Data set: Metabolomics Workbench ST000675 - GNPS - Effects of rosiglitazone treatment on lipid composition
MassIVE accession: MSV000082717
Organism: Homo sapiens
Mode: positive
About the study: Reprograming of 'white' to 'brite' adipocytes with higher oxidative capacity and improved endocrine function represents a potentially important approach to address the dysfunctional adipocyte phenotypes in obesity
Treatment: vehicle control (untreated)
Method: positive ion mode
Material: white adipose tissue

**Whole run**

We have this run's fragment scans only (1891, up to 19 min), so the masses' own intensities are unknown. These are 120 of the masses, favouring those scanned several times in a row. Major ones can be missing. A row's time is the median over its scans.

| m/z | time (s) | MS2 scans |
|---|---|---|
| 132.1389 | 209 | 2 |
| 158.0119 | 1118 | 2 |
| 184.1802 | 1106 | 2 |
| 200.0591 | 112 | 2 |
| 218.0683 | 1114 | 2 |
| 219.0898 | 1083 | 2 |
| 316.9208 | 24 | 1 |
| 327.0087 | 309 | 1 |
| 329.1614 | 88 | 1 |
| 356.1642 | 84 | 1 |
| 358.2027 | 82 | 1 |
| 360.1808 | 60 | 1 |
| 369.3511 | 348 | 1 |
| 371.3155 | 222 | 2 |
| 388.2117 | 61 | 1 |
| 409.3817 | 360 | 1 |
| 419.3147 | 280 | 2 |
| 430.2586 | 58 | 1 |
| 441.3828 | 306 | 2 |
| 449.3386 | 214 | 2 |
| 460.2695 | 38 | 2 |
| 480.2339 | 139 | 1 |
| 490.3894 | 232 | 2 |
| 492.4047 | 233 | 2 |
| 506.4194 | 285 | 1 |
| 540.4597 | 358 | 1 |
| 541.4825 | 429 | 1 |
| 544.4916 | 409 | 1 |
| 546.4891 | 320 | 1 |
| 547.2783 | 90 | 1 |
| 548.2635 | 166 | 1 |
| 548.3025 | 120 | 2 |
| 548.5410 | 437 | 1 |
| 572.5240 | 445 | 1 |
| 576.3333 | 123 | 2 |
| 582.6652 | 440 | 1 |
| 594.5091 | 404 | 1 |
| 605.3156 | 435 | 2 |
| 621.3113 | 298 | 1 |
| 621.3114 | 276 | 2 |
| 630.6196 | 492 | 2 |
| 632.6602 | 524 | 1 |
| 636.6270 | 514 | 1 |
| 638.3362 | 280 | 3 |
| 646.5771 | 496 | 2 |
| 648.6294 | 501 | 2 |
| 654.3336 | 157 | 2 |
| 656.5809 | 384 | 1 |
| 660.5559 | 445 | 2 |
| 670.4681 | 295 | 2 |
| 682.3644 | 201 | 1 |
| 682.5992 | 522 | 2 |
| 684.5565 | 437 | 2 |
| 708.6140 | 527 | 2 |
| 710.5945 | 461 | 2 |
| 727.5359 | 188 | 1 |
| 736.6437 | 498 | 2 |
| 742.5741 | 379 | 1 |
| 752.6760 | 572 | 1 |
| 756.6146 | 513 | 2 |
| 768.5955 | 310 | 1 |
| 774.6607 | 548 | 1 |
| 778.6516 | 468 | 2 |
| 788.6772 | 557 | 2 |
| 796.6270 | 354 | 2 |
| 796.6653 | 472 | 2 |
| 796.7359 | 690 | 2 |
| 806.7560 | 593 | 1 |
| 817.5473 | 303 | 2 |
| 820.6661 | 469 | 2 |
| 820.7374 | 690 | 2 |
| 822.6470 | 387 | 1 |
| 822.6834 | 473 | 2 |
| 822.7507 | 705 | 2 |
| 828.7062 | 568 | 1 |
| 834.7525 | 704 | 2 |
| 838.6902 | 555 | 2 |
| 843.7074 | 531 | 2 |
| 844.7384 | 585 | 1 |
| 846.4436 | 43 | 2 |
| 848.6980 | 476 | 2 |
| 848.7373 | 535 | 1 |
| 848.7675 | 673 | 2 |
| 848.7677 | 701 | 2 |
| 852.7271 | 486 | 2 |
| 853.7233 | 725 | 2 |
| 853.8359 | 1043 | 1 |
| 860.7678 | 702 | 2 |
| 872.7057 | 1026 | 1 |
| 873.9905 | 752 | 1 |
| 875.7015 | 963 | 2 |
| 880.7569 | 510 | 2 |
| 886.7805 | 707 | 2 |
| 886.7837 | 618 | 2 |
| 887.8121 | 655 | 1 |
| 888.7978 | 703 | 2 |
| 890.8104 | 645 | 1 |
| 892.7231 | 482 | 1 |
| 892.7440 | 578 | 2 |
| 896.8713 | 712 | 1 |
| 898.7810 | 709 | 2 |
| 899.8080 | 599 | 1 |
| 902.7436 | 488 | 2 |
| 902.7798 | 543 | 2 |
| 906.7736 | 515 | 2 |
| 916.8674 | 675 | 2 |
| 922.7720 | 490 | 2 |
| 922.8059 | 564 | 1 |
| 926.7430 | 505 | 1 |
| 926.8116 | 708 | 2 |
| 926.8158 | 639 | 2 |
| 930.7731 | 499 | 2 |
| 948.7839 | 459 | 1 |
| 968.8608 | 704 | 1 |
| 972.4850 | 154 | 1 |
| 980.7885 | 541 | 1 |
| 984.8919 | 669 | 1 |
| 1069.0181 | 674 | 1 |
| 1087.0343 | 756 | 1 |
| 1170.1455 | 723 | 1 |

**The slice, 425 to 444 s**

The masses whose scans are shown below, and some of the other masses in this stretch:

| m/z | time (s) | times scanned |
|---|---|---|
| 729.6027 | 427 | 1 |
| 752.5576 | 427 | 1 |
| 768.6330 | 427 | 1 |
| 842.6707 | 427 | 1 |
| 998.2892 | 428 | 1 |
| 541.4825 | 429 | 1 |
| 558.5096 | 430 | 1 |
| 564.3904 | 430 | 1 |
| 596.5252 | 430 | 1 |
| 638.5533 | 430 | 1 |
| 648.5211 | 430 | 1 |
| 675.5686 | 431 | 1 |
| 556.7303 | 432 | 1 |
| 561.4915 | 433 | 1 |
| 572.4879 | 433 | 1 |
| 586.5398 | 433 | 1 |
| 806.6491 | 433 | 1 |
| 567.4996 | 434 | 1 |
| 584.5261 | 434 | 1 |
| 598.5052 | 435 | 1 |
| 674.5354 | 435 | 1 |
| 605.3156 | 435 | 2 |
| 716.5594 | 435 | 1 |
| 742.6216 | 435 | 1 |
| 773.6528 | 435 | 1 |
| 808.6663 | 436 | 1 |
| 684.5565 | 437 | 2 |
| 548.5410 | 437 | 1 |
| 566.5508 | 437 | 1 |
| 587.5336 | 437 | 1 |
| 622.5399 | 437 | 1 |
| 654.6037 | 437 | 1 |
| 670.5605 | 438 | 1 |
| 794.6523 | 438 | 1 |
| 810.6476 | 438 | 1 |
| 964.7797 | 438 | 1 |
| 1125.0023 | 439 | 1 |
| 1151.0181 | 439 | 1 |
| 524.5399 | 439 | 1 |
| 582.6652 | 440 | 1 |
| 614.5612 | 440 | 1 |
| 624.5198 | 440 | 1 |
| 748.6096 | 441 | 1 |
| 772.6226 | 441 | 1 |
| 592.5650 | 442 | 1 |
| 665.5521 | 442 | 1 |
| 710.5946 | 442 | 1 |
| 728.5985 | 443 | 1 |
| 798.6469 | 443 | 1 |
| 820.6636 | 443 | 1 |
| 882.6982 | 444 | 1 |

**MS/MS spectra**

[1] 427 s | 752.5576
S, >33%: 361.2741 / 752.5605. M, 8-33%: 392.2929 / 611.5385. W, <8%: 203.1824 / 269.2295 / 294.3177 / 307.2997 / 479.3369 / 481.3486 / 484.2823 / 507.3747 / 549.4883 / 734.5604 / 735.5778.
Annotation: [M+H]+ of PE O-38:5, C43H78NO7P. Confidence 0.98.
Assigned peaks: 752.5605 C43H79NO7P+ (precursor); 611.5385 C41H71O3+; 484.2823 C25H43NO6P+; 361.2741 C23H37O3+; 307.2997 C21H39O+; 294.3177 C20H40N+

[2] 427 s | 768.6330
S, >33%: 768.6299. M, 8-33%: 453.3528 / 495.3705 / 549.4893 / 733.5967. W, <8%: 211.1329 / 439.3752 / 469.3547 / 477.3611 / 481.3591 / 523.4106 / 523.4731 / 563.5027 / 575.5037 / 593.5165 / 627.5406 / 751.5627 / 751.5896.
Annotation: Losses from the precursor: H2O + NH3 to 733.5967.

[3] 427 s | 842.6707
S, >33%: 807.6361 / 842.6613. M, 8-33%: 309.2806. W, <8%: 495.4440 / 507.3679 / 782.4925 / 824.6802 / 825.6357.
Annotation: Best ion formula, uncertain: C48H93NO8P+. This scan alone may not settle the call. Confidence 0.57.
Assigned peaks: 842.6613 C48H93NO8P+ (precursor); 825.6357 C48H90O8P+; 807.6361 C48H88O7P+; 309.2806 C20H37O2+

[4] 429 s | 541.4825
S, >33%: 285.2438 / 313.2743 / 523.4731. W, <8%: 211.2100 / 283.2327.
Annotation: Ion C33H65O5+, likely [M+H]+ of C33H64O5; structure open. Confidence 1.00. Likely class: Glycerolipids.
Assigned peaks: 523.4731 C33H63O4+; 313.2743 C19H37O3+; 285.2438 C17H33O3+

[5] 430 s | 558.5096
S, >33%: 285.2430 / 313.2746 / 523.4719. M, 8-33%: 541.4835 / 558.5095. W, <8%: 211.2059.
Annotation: Comes out with scan 4, and the two masses fit one molecule, C33H64O5, as [M+H]+ there and [M+NH4]+ here. Lipid: DG 14:0_16:0 (C33H64O5, [M+NH4]+).
Assigned peaks: 558.5095 C33H68NO5+ (precursor); 541.4835 C33H65O5+; 523.4719 C33H63O4+; 313.2746 C19H37O3+; 285.2430 C17H33O3+

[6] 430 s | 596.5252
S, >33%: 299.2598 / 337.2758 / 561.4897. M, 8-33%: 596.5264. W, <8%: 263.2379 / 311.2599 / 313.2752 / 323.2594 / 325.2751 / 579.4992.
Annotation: The fragments point to diacylglycerol: DG 15:0_18:2, C36H66O5, [M+NH4]+.
Assigned peaks: 596.5264 C36H70NO5+ (precursor); 579.4992 C36H67O5+; 561.4897 C36H65O4+; 337.2758 C21H37O3+; 325.2751 C20H37O3+; 311.2599 C19H35O3+; 299.2598 C18H35O3+; 263.2379 C18H31O+

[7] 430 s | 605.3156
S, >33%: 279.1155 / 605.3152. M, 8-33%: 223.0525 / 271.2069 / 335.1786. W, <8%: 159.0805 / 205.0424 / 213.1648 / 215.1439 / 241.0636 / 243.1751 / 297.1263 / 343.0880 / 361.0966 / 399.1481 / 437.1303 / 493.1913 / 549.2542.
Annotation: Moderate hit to Bis (2,4-di-tert-butylphenyl) pentaerythritol diphosphite, CC(C)(C)c1ccc(OP2OCC3(CO2)COP(Oc2ccc(C(C)(C)C)cc2C(C)(C)C)OC3)c(C(C)(C)C)c1; C33H50O6P2 as [M+H]+. The formula is firmer than the structure.
Assigned peaks: 605.3152 C33H51O6P2+ (precursor); 271.2069 C19H27O+; 243.1751 C17H23O+; 215.1439 C15H19O+; 213.1648 C16H21+; 159.0805 C11H11O+

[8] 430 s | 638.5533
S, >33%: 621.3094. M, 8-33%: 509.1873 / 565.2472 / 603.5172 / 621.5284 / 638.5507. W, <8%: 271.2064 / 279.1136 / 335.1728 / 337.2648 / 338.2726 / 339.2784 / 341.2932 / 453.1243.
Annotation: Losses from the precursor: NH3 to 621.5284, H2O + NH3 to 603.5172.

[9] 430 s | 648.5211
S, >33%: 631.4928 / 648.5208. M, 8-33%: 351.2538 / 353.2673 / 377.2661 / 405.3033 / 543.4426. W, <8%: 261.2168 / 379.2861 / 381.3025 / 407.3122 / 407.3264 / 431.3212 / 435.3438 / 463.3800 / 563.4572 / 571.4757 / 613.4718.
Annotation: Best ion formula, uncertain: C39H70NO6+.
Assigned peaks: 648.5208 C39H70NO6+ (precursor); 631.4928 C39H67O6+; 571.4757 C37H63O4+; 543.4426 C35H59O4+; 463.3800 C29H51O4+; 435.3438 C27H47O4+; 407.3122 C25H43O4+; 405.3033 C25H41O4+; 381.3025 C23H41O4+; 379.2861 C23H39O4+; 377.2661 C23H37O4+; 353.2673 C21H37O4+; 351.2538 C21H35O4+

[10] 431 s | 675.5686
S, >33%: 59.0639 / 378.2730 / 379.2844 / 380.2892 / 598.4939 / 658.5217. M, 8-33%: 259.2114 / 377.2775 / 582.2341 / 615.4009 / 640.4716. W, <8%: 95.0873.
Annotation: Best ion formula, uncertain: C41H75N2O5+. Another ion of the same compound would help confirm this. Confidence 0.70.
Assigned peaks: 379.2844 C23H39O4+; 377.2775 C22H37N2O3+; 95.0873 C7H11+

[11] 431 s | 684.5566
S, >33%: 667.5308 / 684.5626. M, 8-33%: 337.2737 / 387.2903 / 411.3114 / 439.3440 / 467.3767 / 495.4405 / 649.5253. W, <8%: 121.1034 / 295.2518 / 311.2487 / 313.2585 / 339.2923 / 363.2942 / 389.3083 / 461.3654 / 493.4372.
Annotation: Ion formula C43H74NO5+; adduct and structure open. Confidence 0.95. Likely class: Glycerolipids.
Assigned peaks: 684.5626 C43H74NO5+ (precursor); 667.5308 C43H71O5+; 649.5253 C43H69O4+; 495.4405 C31H59O4+; 493.4372 C35H57O+; 461.3654 C29H49O4+; 439.3440 C26H47O5+; 411.3114 C24H43O5+; 389.3083 C25H41O3+; 387.2903 C25H39O3+; 337.2737 C21H37O3+

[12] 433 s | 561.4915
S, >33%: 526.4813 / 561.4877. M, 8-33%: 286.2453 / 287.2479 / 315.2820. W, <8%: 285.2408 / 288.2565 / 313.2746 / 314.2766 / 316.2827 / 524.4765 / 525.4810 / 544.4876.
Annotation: Best ion formula, uncertain: C36H65O4+.

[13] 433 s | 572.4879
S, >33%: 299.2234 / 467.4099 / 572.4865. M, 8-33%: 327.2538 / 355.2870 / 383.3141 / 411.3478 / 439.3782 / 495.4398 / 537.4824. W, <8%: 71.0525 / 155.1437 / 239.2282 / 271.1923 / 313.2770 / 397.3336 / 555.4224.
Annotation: Level 3: TG 30:0 | C33H62O6 | [M+NH4]+.
Assigned peaks: 572.4865 C33H66NO6+ (precursor); 495.4398 C31H59O4+; 467.4099 C29H55O4+; 439.3782 C27H51O4+; 411.3478 C25H47O4+; 383.3141 C23H43O4+; 355.2870 C21H39O4+; 327.2538 C19H35O4+; 299.2234 C17H31O4+; 271.1923 C15H27O4+

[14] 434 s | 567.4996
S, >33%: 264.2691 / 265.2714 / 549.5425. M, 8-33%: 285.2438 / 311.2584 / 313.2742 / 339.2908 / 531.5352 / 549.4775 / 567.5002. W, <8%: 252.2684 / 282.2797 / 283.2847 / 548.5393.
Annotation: Ion formula C35H67O5+; adduct and structure open. Much of the strong signal is not assigned to this ion.

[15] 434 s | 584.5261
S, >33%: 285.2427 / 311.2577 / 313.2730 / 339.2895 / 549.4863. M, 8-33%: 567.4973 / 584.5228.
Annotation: Level 3: DG 32:1 | C35H66O5 | [M+NH4]+.
Assigned peaks: 584.5228 C35H70NO5+ (precursor); 567.4973 C35H67O5+; 549.4863 C35H65O4+; 339.2895 C21H39O3+; 313.2730 C19H37O3+; 311.2577 C19H35O3+; 285.2427 C17H33O3+

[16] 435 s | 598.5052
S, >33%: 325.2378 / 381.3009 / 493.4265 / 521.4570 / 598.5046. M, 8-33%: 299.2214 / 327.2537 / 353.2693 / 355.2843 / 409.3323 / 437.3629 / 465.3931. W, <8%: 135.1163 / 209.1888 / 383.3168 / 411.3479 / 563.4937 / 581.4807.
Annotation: triacylglycerol; TG 32:1; C35H64O6; [M+NH4]+.
Assigned peaks: 598.5046 C35H68NO6+ (precursor); 581.4807 C35H65O6+; 521.4570 C33H61O4+; 493.4265 C31H57O4+; 465.3931 C29H53O4+; 437.3629 C27H49O4+; 411.3479 C25H47O4+; 409.3323 C25H45O4+; 383.3168 C23H43O4+; 381.3009 C23H41O4+; 355.2843 C21H39O4+; 353.2693 C21H37O4+; 327.2537 C19H35O4+; 325.2378 C19H33O4+; 299.2214 C17H31O4+; 209.1888 C14H25O+; 135.1163 C10H15+

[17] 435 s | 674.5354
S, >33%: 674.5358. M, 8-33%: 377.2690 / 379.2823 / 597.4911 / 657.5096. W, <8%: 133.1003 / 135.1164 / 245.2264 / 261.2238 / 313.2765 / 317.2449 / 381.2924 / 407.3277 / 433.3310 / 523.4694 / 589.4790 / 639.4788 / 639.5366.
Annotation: Best ion formula, uncertain: C41H72NO6+.
Assigned peaks: 674.5358 C41H72NO6+ (precursor); 657.5096 C41H69O6+; 597.4911 C39H65O4+; 589.4790 C37H65O5+; 523.4694 C33H63O4+; 433.3310 C27H45O4+; 379.2823 C23H39O4+; 377.2690 C23H37O4+; 317.2449 C21H33O2+; 261.2238 C18H29O+; 245.2264 C18H29+; 135.1164 C10H15+; 133.1003 C10H13+

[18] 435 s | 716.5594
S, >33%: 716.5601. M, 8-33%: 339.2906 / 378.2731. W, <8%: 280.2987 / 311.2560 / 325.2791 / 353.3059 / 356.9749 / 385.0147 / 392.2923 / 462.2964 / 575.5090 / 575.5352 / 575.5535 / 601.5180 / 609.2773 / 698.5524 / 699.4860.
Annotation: Ion C40H79NO7P+, likely [M+H]+ of C40H78NO7P; structure open. Confidence 0.94. Likely class: Glycerophospholipids.
Assigned peaks: 716.5601 C40H79NO7P+ (precursor); 698.5524 C40H77NO6P+; 575.5535 C35H76O3P+; 575.5090 C37H67O4+; 462.2964 C23H45NO6P+; 353.3059 C22H41O3+; 339.2906 C21H39O3+; 311.2560 C19H35O3+; 280.2987 C19H38N+

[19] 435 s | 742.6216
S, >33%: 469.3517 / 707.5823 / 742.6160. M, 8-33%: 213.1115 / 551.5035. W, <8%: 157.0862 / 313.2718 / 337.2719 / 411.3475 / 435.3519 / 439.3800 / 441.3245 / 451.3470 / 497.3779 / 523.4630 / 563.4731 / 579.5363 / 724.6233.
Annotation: Losses from the precursor: H2O + NH3 to 707.5823. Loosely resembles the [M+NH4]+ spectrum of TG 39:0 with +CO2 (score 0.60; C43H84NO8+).

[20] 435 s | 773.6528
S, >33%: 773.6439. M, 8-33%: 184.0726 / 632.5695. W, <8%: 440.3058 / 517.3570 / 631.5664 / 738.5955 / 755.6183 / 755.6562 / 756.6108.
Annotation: Fragments are those of a sphingomyelin. Mass fits SM 39:1;O2, C44H89N2O6P, as [M+H]+.
Assigned peaks: 184.0726 C5H15NO4P+

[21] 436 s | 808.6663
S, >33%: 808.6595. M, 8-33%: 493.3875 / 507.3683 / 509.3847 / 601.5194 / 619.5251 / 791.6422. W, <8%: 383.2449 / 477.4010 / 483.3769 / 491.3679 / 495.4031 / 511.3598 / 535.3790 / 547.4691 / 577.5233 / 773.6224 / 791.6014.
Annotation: Best ion formula, uncertain: C48H90NO8+. This scan alone may not settle the call. Confidence 0.69.
Assigned peaks: 808.6595 C48H90NO8+ (precursor); 791.6422 C48H87O8+; 773.6224 C48H85O7+; 619.5251 C39H71O5+; 601.5194 C39H69O4+; 577.5233 C37H69O4+; 547.4691 C35H63O4+; 511.3598 C29H51O7+; 509.3847 C30H53O6+; 507.3683 C30H51O6+; 495.4031 C30H55O5+; 493.3875 C30H53O5+; 383.2449 C21H35O6+

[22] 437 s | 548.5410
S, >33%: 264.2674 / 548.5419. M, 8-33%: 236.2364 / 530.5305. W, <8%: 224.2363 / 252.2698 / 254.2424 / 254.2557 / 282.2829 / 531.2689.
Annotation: Ion formula C36H70NO2+; adduct and structure open. Confidence 1.00. Likely class: Sphingolipids.
Assigned peaks: 548.5419 C36H70NO2+ (precursor); 530.5305 C36H68NO+; 264.2674 C18H34N+; 252.2698 C17H34N+; 236.2364 C16H30N+; 224.2363 C15H30N+

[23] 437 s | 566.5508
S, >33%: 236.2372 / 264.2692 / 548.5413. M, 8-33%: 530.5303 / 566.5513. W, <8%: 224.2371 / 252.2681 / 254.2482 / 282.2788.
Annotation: ceramide; Cer 36:1;O2; C36H71NO3; [M+H]+. Sum composition; the individual chains are not resolved.
Assigned peaks: 566.5513 C36H72NO3+ (precursor); 548.5413 C36H70NO2+; 530.5303 C36H68NO+; 282.2788 C18H36NO+; 264.2692 C18H34N+; 254.2482 C16H32NO+; 236.2372 C16H30N+

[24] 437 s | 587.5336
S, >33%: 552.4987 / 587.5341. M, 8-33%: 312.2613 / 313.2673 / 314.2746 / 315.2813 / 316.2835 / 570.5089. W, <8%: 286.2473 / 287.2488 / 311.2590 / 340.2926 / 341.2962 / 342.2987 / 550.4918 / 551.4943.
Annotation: Losses from the precursor: H2O + NH3 to 552.4987. Tentative formulas, best first: C34H71N2O5+ 0.73. The first would be C34H67NO5 as [M+NH4]+. If C34H71N2O5+: peaks explained: 570.5089 C34H68NO5+, 552.4987 C34H66NO4+, 316.2835 C18H38NO3+, 315.2813 C21H35N2+, 313.2673 C21H33N2+, 311.2590 C19H35O3+, 287.2488 C19H31N2+.

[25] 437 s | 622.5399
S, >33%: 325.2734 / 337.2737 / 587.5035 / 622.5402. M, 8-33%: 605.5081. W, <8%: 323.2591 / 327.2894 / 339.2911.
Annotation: Ion formula C38H72NO5+; adduct and structure open. Confidence 1.00.
Assigned peaks: 622.5402 C38H72NO5+ (precursor); 587.5035 C38H67O4+; 339.2911 C21H39O3+; 337.2737 C21H37O3+; 325.2734 C20H37O3+; 323.2591 C20H35O3+

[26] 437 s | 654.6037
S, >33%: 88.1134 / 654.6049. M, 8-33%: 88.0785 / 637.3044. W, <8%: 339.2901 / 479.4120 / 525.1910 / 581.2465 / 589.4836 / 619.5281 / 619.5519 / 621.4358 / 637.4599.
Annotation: Best ion formula, uncertain: C40H80NO5+. Confidence 0.72.
Assigned peaks: 654.6049 C40H80NO5+ (precursor); 339.2901 C21H39O3+

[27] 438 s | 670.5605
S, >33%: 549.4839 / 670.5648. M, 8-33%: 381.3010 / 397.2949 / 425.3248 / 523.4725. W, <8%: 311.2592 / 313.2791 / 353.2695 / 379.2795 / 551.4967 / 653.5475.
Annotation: Best ion formula, uncertain: C39H76NO7+.
Assigned peaks: 670.5648 C39H76NO7+ (precursor); 549.4839 C35H65O4+; 523.4725 C33H63O4+; 425.3248 C25H45O5+; 397.2949 C23H41O5+; 381.3010 C23H41O4+; 311.2592 C19H35O3+

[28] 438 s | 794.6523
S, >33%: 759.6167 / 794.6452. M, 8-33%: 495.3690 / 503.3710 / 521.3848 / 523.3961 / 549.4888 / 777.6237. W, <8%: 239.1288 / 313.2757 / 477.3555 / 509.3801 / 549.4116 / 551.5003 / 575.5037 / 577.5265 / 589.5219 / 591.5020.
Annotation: Losses from the precursor: NH3 to 777.6237, H2O + NH3 to 759.6167.

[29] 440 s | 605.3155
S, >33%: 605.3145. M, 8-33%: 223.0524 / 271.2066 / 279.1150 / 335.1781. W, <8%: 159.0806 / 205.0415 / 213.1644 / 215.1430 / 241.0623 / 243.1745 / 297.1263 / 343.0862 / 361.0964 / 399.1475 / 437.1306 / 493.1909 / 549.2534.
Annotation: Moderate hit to Bis (2,4-di-tert-butylphenyl) pentaerythritol diphosphite, CC(C)(C)c1ccc(OP2OCC3(CO2)COP(Oc2ccc(C(C)(C)C)cc2C(C)(C)C)OC3)c(C(C)(C)C)c1; C33H50O6P2 as [M+H]+. The formula is firmer than the structure.
Assigned peaks: 605.3145 C33H51O6P2+ (precursor); 271.2066 C19H27O+; 243.1745 C17H23O+; 215.1430 C15H19O+; 213.1644 C16H21+; 159.0806 C11H11O+

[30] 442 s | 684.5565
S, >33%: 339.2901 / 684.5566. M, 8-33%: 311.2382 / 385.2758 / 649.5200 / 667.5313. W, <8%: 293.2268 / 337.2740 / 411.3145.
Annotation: DG 18:1_22:6, C43H70O5, [M+NH4]+; diacylglycerol by its class-specific fragments.
Assigned peaks: 684.5566 C43H74NO5+ (precursor); 667.5313 C43H71O5+; 649.5200 C43H69O4+; 385.2758 C25H37O3+; 339.2901 C21H39O3+; 337.2740 C21H37O3+; 311.2382 C22H31O+; 293.2268 C22H29+

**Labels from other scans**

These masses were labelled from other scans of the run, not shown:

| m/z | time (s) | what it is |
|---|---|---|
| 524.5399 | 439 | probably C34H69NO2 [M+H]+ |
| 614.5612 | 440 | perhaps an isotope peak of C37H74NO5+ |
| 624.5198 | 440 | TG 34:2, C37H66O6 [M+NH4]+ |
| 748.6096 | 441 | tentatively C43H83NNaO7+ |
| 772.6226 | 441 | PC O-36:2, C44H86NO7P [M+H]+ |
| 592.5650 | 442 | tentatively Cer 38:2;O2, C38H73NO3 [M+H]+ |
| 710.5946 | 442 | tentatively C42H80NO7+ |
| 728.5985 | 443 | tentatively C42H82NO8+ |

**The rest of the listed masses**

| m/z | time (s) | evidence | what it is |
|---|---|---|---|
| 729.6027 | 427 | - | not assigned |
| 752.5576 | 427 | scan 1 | PE O-38:5, C43H78NO7P [M+H]+ |
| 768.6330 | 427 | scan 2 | not assigned |
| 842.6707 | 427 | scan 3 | tentatively C48H93NO8P+ |
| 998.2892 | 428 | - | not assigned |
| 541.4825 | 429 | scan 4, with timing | probably [M+H]+ of the molecule that gives 558.5096 (DG 14:0_16:0) |
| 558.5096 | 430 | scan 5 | DG 14:0_16:0, C33H64O5 [M+NH4]+ |
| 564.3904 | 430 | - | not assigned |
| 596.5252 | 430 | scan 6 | DG 15:0_18:2, C36H66O5 [M+NH4]+ |
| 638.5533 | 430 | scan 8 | not assigned |
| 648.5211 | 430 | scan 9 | tentatively C39H70NO6+ |
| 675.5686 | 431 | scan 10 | tentatively C41H75N2O5+ |
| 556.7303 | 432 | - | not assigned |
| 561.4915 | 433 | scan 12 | tentatively C36H65O4+ |
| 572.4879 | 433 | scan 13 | TG 30:0, C33H62O6 [M+NH4]+ |
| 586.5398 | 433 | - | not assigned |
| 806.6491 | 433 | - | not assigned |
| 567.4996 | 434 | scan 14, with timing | probably [M+H]+ of the molecule that gives 584.5261 (DG 32:1) |
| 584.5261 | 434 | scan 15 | DG 32:1, C35H66O5 [M+NH4]+ |
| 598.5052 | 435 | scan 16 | TG 32:1, C35H64O6 [M+NH4]+ |
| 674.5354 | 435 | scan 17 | tentatively C41H72NO6+ |
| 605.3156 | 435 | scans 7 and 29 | tentatively Bis (2,4-di-tert-butylphenyl) pentaerythritol diphosphite or an isomer, C33H50O6P2 [M+H]+, usually a lab contaminant |
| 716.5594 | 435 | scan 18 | probably C40H78NO7P [M+H]+ |
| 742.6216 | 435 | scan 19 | not assigned |
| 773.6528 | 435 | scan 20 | SM 39:1;O2, C44H89N2O6P [M+H]+ |
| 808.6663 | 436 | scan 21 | tentatively C48H90NO8+ |
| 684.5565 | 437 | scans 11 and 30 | DG 18:1_22:6, C43H70O5 [M+NH4]+ |
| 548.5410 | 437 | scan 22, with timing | probably [M+H-H2O]+ of the molecule that gives 566.5508 (Cer 36:1;O2) |
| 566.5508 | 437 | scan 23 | Cer 36:1;O2, C36H71NO3 [M+H]+ |
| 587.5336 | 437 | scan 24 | not assigned |
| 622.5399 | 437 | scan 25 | C38H72NO5+ |
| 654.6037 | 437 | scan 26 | tentatively C40H80NO5+ |
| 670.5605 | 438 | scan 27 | tentatively C39H76NO7+ |
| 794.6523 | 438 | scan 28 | not assigned |
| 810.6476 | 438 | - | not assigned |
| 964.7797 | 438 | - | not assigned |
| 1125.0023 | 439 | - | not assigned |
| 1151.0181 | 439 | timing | probably [2M+NH4]+ of the molecule that gives 584.5261 (DG 32:1) |
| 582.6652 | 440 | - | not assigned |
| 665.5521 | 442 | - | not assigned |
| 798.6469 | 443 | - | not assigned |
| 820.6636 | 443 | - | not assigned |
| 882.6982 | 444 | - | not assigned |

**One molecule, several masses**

- At 430 s, 2 masses probably come from one molecule, DG 14:0_16:0 (C33H64O5): 558.5096 [M+NH4]+ and 541.4825 [M+H]+.
- At 434 s, 3 masses probably come from one molecule, DG 32:1 (C35H66O5): 584.5261 [M+NH4]+, 567.4996 [M+H]+ and 1151.0181 [2M+NH4]+.
- At 437 s, 2 masses probably come from one molecule, Cer 36:1;O2 (C36H71NO3): 566.5508 [M+H]+ and 548.5410 [M+H-H2O]+.